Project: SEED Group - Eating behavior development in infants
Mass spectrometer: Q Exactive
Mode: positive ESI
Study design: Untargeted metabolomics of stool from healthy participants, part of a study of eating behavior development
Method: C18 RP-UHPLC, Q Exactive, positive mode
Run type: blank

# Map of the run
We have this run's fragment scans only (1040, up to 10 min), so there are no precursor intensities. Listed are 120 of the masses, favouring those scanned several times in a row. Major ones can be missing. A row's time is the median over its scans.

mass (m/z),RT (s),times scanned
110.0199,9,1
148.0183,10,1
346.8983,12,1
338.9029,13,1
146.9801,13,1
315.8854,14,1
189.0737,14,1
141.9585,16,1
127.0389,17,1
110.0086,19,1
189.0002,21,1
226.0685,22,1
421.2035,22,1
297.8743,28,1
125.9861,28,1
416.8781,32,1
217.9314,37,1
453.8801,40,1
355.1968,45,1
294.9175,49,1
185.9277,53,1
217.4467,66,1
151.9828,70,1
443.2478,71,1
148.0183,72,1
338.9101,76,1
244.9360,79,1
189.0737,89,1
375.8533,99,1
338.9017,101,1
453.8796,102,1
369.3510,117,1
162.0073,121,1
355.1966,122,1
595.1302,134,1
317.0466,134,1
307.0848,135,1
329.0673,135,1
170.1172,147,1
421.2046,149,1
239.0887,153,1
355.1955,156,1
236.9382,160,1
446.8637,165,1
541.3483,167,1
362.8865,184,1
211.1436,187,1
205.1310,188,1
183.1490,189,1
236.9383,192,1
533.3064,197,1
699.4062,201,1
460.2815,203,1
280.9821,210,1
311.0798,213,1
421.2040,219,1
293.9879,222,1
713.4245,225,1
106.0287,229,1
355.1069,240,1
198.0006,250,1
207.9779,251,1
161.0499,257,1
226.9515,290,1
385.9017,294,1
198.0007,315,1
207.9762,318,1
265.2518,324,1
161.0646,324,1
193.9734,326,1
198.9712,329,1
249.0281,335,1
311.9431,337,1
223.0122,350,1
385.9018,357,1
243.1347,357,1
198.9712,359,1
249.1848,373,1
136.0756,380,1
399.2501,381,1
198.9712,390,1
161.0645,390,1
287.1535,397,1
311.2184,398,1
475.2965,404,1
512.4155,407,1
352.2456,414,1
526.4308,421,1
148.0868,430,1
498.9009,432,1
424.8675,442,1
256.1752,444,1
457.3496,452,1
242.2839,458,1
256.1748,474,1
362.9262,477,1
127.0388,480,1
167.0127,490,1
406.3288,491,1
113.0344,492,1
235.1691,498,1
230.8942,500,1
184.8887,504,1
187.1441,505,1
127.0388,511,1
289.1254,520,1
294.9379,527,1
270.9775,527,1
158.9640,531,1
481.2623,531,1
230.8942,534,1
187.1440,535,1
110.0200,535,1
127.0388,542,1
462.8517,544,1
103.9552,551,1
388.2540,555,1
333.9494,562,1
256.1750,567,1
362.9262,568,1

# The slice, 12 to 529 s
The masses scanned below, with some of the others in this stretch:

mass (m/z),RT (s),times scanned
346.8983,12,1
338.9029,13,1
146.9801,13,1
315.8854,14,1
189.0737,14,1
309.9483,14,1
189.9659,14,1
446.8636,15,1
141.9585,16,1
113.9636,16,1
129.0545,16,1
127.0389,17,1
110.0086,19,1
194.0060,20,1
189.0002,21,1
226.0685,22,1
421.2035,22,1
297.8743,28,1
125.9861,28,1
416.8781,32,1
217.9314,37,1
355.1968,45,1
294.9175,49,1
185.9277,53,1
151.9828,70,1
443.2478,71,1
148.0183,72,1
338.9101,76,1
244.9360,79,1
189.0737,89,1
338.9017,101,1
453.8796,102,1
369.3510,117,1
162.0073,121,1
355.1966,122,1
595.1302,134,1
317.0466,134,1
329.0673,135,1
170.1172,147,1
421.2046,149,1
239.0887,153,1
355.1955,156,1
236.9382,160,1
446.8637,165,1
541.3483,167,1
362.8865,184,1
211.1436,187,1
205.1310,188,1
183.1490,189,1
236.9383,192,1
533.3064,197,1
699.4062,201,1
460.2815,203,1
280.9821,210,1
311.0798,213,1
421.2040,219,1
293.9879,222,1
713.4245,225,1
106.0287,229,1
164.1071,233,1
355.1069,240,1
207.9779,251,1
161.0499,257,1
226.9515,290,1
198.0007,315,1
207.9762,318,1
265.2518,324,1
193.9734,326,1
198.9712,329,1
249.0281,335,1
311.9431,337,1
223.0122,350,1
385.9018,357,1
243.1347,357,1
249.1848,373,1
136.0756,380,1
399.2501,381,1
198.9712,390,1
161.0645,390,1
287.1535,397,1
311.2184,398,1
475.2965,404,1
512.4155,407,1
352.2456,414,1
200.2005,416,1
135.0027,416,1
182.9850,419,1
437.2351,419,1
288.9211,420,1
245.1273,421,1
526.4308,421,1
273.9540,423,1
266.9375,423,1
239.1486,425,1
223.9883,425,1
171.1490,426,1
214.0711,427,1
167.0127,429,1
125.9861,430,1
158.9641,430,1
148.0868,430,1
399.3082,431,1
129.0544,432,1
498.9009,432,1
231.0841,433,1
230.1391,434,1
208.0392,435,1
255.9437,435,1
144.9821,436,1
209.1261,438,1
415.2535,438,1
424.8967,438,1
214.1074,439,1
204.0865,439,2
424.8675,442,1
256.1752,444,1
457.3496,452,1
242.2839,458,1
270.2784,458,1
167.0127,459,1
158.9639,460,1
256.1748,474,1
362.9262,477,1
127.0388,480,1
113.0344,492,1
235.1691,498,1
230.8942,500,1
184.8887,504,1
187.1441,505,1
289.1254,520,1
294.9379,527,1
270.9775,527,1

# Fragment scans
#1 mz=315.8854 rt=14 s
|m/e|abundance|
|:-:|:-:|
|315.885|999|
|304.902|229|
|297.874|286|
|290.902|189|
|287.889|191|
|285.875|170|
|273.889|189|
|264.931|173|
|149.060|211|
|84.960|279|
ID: Reads as inorganic or metal-containing ion. Confidence 0.80.

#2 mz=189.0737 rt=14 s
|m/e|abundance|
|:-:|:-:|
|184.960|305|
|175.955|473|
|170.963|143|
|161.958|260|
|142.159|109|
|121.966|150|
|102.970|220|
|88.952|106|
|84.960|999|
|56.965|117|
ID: Not annotated.

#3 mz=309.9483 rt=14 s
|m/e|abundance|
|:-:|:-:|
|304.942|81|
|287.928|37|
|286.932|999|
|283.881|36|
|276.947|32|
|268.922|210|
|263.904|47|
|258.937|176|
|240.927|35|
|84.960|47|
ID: Reads as inorganic or metal-containing ion. Confidence 0.80.

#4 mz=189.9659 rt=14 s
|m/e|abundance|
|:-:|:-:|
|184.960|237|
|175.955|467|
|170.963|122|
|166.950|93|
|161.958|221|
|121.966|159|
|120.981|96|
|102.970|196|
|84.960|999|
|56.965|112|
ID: Reads as inorganic or metal-containing ion. Confidence 0.80.

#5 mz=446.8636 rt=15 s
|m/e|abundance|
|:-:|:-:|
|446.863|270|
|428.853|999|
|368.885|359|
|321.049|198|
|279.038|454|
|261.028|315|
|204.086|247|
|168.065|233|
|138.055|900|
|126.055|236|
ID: Reads as inorganic or metal-containing ion. This scan alone may not settle the call. Confidence 0.78.

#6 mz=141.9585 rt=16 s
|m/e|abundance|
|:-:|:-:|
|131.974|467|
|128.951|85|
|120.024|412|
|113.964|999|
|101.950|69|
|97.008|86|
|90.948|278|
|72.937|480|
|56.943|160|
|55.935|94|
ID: Reads as inorganic or metal-containing ion. Confidence 0.80.

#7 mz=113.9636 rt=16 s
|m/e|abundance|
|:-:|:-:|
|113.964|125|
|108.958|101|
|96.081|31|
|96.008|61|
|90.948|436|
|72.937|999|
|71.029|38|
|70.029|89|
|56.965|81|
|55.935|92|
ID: Likely iron adduct ion: FeC2H4NO+. Confidence 0.97.

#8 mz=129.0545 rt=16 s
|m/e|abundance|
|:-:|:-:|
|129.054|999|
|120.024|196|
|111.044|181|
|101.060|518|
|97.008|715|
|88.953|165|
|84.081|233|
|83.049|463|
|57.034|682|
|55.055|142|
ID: Mass differences fit H2O to 111.044, CO to 101.060, CH2O2 to 83.049, C2H2O3 to 55.055. Small ions: 111.044 C6H7O2+, 101.060 C5H9O2+, 83.049 C5H7O+, 57.034 C3H5O+, 55.055 C4H7+.

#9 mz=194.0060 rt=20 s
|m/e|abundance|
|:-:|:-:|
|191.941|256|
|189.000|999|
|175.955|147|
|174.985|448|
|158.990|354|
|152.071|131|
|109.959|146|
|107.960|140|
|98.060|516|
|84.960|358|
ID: Not annotated.

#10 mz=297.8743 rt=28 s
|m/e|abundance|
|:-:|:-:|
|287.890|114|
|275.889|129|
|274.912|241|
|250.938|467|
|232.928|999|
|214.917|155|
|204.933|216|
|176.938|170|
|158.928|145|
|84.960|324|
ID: Reads as inorganic or metal-containing ion. Confidence 0.80.

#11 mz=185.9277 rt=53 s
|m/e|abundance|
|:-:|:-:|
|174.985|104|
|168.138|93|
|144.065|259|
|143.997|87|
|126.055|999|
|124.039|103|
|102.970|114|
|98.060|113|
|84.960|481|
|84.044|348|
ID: Unknown.

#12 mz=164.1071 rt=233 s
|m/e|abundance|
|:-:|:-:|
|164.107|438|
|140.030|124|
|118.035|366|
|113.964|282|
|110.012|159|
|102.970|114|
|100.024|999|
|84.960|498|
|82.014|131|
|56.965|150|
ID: Best ion formula, uncertain: C10H14NO+. This scan alone may not settle the call. Much of the strong signal is not assigned to this ion.

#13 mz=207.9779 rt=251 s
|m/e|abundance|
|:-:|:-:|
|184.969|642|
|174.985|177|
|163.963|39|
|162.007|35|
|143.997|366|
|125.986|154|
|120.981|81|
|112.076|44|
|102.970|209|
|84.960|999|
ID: Reads as inorganic or metal-containing ion. Confidence 0.80.

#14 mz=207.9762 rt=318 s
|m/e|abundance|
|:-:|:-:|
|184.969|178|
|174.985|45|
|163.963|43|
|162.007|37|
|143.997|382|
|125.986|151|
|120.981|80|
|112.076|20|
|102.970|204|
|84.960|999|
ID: Reads as inorganic or metal-containing ion. Confidence 0.80.

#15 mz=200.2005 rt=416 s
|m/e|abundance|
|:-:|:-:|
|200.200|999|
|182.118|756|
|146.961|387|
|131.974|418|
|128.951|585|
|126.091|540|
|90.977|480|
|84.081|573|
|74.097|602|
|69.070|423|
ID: Best ion formula, uncertain: C12H26NO+.

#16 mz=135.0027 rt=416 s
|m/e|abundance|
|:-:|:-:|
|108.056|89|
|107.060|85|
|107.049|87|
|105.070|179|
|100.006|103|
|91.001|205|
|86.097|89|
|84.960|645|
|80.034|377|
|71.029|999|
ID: Unknown.

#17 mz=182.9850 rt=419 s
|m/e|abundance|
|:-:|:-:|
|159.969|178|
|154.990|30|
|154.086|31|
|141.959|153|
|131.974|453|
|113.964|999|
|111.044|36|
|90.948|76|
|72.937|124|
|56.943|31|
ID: Reads as inorganic or metal-containing ion. Confidence 0.80.

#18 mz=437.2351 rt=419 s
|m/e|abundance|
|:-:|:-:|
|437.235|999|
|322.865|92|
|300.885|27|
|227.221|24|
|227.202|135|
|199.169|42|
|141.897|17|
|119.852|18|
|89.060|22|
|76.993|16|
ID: [M+Na]+ of C18H38O10, probably Nonaethylene glycol, OCCOCCOCCOCCOCCOCCOCCOCCOCCO. Confidence 0.86. Class: Organooxygen compounds. Another ion of the same compound would help confirm this.
Annotated peaks: 437.235: C18H38NaO10+ (precursor) | 227.202: C14H27O2+ | 199.169: C12H23O2+ | 89.060: C4H9O2+

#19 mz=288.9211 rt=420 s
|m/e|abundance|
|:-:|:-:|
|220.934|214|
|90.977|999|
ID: Reads as inorganic or metal-containing ion. This scan alone may not settle the call. Confidence 0.78.

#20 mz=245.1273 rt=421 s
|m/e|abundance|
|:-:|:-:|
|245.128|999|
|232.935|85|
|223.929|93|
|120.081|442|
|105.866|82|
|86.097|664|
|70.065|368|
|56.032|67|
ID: [M+H]+ of C14H16N2O2; probably cyclo(L-Phe-D-Pro), O=C1NC(Cc2ccccc2)C(=O)N2CCCC12 or a near isomer. This scan alone may not settle the call. Confidence 0.71.
Annotated peaks: 245.128: C14H17N2O2+ (precursor) | 120.081: C8H10N+ | 86.097: C5H12N+ | 70.065: C4H8N+

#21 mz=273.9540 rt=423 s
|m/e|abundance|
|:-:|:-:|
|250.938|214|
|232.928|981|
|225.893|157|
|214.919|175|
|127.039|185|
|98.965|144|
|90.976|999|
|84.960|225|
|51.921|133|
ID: Reads as inorganic or metal-containing ion. Confidence 0.80.

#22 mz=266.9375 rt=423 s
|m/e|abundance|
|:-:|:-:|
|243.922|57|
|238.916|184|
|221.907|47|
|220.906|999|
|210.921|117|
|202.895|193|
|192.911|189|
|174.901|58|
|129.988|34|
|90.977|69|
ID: Reads as inorganic or metal-containing ion. Confidence 0.80.

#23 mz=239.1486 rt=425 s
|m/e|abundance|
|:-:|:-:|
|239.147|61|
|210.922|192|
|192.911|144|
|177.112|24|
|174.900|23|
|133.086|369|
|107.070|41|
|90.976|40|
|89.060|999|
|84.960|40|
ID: [M+H]+ of C10H22O6, probably pentaethylene glycol, OCCOCCOCCOCCOCCO. Confidence 0.86. Class: Organooxygen compounds.
Candidates for C10H22O6 [M+H]+, with the chance of each: pentaethylene glycol, OCCOCCOCCOCCOCCO: 0.86 | other: 0.14
Annotated peaks: 239.147: C10H23O6+ (precursor) | 133.086: C6H13O3+ | 107.070: C4H11O3+ | 89.060: C4H9O2+

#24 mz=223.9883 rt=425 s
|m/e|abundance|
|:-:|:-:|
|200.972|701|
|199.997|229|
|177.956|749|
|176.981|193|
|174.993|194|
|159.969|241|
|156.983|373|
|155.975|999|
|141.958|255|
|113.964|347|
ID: Reads as inorganic or metal-containing ion. Confidence 0.80.

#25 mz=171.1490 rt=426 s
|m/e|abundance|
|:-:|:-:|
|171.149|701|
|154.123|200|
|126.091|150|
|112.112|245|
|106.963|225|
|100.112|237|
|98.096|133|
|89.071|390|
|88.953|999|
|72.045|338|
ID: C9H19N2O+; most likely C9H18N2O as [M+H]+. No structure assigned. Confidence 0.82.
Annotated peaks: 171.149: C9H19N2O+ (precursor) | 154.123: C9H16NO+ (NH3 lost) | 126.091: C7H12NO+ (C2H7N lost) | 112.112: C7H14N+ (C2H5NO lost) | 100.112: C6H14N+ (C3H5NO lost) | 98.096: C6H12N+ (C3H7NO lost) | 89.071: C3H9N2O+ (C6H10 lost) | 72.045: C3H6NO+ (C6H13N lost)

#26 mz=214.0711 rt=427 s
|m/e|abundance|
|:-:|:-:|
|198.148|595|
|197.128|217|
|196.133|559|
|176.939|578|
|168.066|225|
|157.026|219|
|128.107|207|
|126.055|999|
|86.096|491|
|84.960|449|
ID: Best ion formula, uncertain: C9H12NO5+.

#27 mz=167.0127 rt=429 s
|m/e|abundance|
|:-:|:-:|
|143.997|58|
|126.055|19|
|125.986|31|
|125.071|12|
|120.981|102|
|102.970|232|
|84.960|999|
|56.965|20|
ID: Reads as inorganic or metal-containing ion. Confidence 0.80.

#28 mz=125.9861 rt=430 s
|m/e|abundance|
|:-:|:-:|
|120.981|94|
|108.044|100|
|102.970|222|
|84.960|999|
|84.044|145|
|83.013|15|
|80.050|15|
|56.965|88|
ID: Likely calcium adduct ion: CaC3H4NO2+. Confidence 0.65.

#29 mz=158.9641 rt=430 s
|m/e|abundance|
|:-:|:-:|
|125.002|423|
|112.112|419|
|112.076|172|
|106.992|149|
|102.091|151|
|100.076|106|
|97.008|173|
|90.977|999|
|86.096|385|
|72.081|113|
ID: No annotation.

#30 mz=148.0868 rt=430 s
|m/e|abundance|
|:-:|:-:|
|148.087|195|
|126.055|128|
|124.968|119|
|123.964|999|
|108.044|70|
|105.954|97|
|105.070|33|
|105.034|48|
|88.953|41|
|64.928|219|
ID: Best ion formula, uncertain: C8H10N3+. This scan alone may not settle the call. Much of the strong signal is not assigned to this ion.

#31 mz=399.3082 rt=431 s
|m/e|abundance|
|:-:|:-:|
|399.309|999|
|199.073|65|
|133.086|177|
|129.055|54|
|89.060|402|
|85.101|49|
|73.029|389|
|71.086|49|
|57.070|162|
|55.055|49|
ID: C21H44NaO5+; most likely C21H44O5 as [M+Na]+. No structure assigned. Confidence 0.81. Class: Organooxygen compounds. Another ion of the same compound would help confirm this.
Annotated peaks: 399.309: C21H44NaO5+ (precursor) | 129.055: C6H9O3+ | 85.101: C6H13+ | 73.029: C3H5O2+ | 71.086: C5H11+ | 57.070: C4H9+ | 55.055: C4H7+

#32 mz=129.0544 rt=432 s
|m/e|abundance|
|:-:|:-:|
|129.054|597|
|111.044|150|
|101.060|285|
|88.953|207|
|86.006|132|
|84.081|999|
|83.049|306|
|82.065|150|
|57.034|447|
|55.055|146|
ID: Mass differences fit H2O to 111.044, CO to 101.060, CH2O2 to 83.049, C2H2O3 to 55.055. Small ions: 101.060 C5H9O2+, 83.049 C5H7O+, 57.034 C3H5O+, 55.055 C4H7+.

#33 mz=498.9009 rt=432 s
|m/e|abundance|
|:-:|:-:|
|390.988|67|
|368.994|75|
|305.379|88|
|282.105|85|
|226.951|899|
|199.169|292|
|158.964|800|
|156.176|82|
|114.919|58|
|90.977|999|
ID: Reads as salt cluster ion. Confidence 0.96.

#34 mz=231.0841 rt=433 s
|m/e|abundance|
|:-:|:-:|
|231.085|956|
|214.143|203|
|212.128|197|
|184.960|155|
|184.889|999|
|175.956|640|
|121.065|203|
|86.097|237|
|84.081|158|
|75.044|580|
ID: Small ions: 121.065 C8H9O+, 84.081 C5H10N+, 75.044 C3H7O2+. Often a marker: 84.081 (lysine or pipecolate immonium); isomers are possible.

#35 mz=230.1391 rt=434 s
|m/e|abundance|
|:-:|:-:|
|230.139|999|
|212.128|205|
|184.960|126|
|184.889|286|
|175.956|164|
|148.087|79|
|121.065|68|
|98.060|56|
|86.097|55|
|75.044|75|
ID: Best ion formula, uncertain: C11H20NO4+.

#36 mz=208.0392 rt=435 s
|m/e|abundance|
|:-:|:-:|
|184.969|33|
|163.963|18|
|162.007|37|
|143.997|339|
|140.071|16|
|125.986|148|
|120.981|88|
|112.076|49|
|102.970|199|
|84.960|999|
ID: Likely calcium adduct ion: CaC7H10N3O2+. Confidence 0.80.

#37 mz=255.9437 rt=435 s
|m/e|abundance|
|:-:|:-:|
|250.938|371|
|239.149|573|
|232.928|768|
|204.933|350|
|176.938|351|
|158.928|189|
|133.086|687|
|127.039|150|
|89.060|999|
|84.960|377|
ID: Reads as inorganic or metal-containing ion. Confidence 0.80.

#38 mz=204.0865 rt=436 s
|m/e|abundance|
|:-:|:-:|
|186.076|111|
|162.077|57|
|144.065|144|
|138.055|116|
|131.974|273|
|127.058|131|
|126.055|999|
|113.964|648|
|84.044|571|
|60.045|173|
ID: [M+H-H2O]+ of C8H15NO6; a weak lead is N-acetylglucosamine, CC(=O)NC1C(O)OC(CO)C(O)C1O or something close to it. Confidence 0.70. Class: Organooxygen compounds.
Candidates for C8H15NO6 [M+H-H2O]+, with the chance of each: N-acetylglucosamine, CC(=O)NC1C(O)OC(CO)C(O)C1O: 0.38 | N-Acetyl-D-Mannosamine, CC(=O)NC(C=O)C(O)C(O)C(O)CO: 0.05 | other: 0.57
Annotated peaks: 186.076: C8H12NO4+ (H2O lost) | 162.077: C6H12NO4+ (C2H2O lost) | 144.065: C6H10NO3+ (C2H4O2 lost) | 138.055: C7H8NO2+ | 126.055: C6H8NO2+ (C2H6O3 lost) | 84.044: C4H6NO+ | 60.045: C2H6NO+

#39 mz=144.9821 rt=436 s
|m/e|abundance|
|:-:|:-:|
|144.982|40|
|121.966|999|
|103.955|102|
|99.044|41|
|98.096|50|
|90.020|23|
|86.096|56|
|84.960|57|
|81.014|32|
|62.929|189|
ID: Reads as inorganic or metal-containing ion. Confidence 0.80.

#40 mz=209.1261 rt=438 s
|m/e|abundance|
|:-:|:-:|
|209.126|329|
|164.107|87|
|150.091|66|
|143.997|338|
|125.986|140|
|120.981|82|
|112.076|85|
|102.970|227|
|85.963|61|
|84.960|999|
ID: Best ion formula, uncertain: C9H18N2NaO2+. Another ion of the same compound would help confirm this. Much of the strong signal is not assigned to this ion.

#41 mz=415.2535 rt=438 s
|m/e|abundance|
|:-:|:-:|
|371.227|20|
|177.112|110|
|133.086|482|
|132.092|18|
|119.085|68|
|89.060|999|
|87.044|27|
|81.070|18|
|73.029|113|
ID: [M+H]+ of C18H38O10, probably Nonaethylene glycol, OCCOCCOCCOCCOCCOCCOCCOCCOCCO. Confidence 0.89. Class: Organooxygen compounds.
Candidates for C18H38O10 [M+H]+, with the chance of each: Nonaethylene glycol, OCCOCCOCCOCCOCCOCCOCCOCCOCCO: 0.89 | other: 0.11
Annotated peaks: 177.112: C8H17O4+ | 133.086: C6H13O3+ | 119.085: C9H11+ | 89.060: C4H9O2+ | 73.029: C3H5O2+

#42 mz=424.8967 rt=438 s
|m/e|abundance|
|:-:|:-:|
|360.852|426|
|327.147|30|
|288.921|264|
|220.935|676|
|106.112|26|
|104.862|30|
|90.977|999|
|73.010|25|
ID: Reads as inorganic or metal-containing ion. Confidence 0.80.

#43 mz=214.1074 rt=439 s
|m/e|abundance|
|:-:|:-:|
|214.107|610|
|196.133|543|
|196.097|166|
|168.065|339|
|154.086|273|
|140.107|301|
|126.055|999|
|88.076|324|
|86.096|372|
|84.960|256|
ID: C10H16NO4+; most likely C10H15NO4 as [M+H]+. No structure assigned. Confidence 0.81.
Annotated peaks: 214.107: C10H16NO4+ (precursor) | 196.097: C10H14NO3+ (H2O lost) | 168.065: C8H10NO3+ (C2H6O lost) | 154.086: C8H12NO2+ (C2H4O2 lost) | 140.107: C8H14NO+ (C2H2O3 lost) | 126.055: C6H8NO2+ (C4H8O2 lost) | 88.076: C4H10NO+ | 86.096: C5H12N+

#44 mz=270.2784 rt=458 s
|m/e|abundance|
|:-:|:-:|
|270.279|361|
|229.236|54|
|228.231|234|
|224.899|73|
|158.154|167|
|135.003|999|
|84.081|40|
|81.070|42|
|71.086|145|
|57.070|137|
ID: Ion formula C17H36NO+; adduct and structure open. This scan alone may not settle the call.

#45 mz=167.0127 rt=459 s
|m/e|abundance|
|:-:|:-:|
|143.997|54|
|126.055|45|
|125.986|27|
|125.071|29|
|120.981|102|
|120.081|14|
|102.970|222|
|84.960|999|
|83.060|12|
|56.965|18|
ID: Reads as inorganic or metal-containing ion. Confidence 0.80.

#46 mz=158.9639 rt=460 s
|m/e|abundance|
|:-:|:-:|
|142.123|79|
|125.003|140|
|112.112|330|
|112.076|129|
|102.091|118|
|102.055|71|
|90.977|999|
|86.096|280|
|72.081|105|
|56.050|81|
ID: Reads as salt cluster ion. This scan alone may not settle the call. Confidence 0.78.

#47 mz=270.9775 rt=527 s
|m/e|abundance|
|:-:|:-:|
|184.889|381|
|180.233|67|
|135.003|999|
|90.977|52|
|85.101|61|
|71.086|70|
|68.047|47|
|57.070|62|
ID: Small ions: 57.070 C4H9+.

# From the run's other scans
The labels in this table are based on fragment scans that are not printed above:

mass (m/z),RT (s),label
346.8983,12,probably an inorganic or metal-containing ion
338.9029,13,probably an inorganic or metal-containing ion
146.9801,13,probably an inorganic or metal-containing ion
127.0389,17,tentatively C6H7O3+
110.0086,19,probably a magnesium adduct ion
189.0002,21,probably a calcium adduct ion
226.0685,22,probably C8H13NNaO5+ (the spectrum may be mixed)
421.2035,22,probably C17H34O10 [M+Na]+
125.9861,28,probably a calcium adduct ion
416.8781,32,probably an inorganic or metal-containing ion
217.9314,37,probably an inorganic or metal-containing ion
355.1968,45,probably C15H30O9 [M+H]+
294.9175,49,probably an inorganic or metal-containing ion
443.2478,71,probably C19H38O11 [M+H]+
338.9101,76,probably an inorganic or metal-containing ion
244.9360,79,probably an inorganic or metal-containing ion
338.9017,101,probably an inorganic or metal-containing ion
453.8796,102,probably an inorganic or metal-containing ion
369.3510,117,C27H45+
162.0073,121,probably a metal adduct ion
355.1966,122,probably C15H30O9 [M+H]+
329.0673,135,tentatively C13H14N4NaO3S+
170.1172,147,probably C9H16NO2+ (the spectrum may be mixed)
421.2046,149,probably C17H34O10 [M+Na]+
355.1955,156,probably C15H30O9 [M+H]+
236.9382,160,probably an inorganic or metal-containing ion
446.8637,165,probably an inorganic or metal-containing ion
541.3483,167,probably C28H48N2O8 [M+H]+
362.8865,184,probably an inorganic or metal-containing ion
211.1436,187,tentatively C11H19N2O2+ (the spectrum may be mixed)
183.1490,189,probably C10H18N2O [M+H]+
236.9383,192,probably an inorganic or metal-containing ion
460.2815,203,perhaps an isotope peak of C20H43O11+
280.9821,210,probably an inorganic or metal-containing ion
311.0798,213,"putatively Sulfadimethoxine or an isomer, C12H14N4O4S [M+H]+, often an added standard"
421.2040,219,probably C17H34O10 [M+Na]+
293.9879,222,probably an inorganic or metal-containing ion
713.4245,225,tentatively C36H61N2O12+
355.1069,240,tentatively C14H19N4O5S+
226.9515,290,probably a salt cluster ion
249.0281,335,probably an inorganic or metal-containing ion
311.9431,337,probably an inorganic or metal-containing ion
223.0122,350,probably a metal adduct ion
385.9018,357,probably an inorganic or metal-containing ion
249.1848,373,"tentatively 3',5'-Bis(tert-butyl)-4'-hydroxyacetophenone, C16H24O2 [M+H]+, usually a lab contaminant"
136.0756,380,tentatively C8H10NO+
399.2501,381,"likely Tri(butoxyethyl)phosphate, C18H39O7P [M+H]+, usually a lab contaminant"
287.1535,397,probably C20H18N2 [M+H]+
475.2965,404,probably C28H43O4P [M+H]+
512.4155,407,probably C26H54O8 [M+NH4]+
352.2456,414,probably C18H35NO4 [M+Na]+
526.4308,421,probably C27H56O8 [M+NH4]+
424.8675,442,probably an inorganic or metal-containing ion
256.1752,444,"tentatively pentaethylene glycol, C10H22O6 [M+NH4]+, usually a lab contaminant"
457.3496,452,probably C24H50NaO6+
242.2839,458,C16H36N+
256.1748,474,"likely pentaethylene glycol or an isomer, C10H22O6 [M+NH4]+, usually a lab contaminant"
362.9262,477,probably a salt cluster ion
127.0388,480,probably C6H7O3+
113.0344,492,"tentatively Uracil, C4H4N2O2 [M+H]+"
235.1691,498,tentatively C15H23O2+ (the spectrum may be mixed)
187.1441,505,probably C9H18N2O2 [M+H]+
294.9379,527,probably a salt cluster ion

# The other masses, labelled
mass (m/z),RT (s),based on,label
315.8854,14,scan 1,probably an inorganic or metal-containing ion
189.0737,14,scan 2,no label
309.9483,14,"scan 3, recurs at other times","probably an inorganic or metal-containing ion (perhaps background, or a peak's tail)"
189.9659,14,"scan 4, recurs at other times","probably an inorganic or metal-containing ion (perhaps background, or a peak's tail)"
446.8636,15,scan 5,probably an inorganic or metal-containing ion
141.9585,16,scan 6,probably an inorganic or metal-containing ion
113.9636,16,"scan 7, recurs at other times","probably an iron adduct ion (perhaps background, or a peak's tail)"
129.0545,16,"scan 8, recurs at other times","no label (perhaps background, or a peak's tail)"
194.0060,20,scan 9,no label
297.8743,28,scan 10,probably an inorganic or metal-containing ion
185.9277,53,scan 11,no label
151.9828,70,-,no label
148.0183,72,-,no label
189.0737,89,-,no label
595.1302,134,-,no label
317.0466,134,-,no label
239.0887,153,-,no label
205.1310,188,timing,probably [M+Na]+ of the molecule that gives 183.1490 (C10H18N2O)
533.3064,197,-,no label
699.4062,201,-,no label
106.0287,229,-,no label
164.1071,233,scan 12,tentatively C10H14NO+ (the spectrum may be mixed)
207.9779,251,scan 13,probably an inorganic or metal-containing ion
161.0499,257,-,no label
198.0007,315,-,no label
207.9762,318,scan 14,probably an inorganic or metal-containing ion
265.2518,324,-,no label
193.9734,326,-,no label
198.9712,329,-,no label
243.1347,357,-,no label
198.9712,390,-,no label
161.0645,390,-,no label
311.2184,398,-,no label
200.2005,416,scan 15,tentatively C12H26NO+
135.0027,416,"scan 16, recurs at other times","no label (perhaps background, or a peak's tail)"
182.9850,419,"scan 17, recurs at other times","probably an inorganic or metal-containing ion (perhaps background, or a peak's tail)"
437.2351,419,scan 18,"likely Nonaethylene glycol, C18H38O10 [M+Na]+, usually a lab contaminant"
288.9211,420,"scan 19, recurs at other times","probably an inorganic or metal-containing ion (perhaps background, or a peak's tail)"
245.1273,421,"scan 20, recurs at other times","likely cyclo(L-Phe-D-Pro) or an isomer, C14H16N2O2 [M+H]+ (perhaps background, or a peak's tail)"
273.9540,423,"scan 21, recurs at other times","probably an inorganic or metal-containing ion (perhaps background, or a peak's tail)"
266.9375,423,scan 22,probably an inorganic or metal-containing ion
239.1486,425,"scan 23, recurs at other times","likely pentaethylene glycol, C10H22O6 [M+H]+, usually a lab contaminant (perhaps background, or a peak's tail)"
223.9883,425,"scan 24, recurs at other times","probably an inorganic or metal-containing ion (perhaps background, or a peak's tail)"
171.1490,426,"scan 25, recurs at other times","probably C9H18N2O [M+H]+ (perhaps background, or a peak's tail)"
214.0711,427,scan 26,tentatively C9H12NO5+
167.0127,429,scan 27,probably an inorganic or metal-containing ion
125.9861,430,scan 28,probably a calcium adduct ion
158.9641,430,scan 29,no label
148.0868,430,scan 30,tentatively C8H10N3+ (the spectrum may be mixed)
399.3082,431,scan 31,probably C21H44O5 [M+Na]+
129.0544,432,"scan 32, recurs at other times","no label (perhaps background, or a peak's tail)"
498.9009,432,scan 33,probably a salt cluster ion
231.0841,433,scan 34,no label
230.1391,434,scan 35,tentatively C11H20NO4+
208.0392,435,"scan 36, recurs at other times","probably a calcium adduct ion (perhaps background, or a peak's tail)"
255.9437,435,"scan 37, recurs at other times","probably an inorganic or metal-containing ion (perhaps background, or a peak's tail)"
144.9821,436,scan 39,probably an inorganic or metal-containing ion
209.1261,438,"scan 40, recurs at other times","tentatively C9H18N2NaO2+ (the spectrum may be mixed) (perhaps background, or a peak's tail)"
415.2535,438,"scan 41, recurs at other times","likely Nonaethylene glycol, C18H38O10 [M+H]+, usually a lab contaminant (perhaps background, or a peak's tail)"
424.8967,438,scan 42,probably an inorganic or metal-containing ion
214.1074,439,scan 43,probably C10H15NO4 [M+H]+
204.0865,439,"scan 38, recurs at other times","tentatively N-acetylglucosamine or an isomer, C8H15NO6 [M+H-H2O]+ (perhaps background, or a peak's tail)"
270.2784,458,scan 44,probably C17H36NO+
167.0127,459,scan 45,probably an inorganic or metal-containing ion
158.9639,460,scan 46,probably a salt cluster ion
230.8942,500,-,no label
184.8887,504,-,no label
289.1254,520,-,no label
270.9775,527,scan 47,no label

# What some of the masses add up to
- At 189 s, 2 masses probably come from one molecule, C10H18N2O: 183.1490 [M+H]+ and 205.1310 [M+Na]+.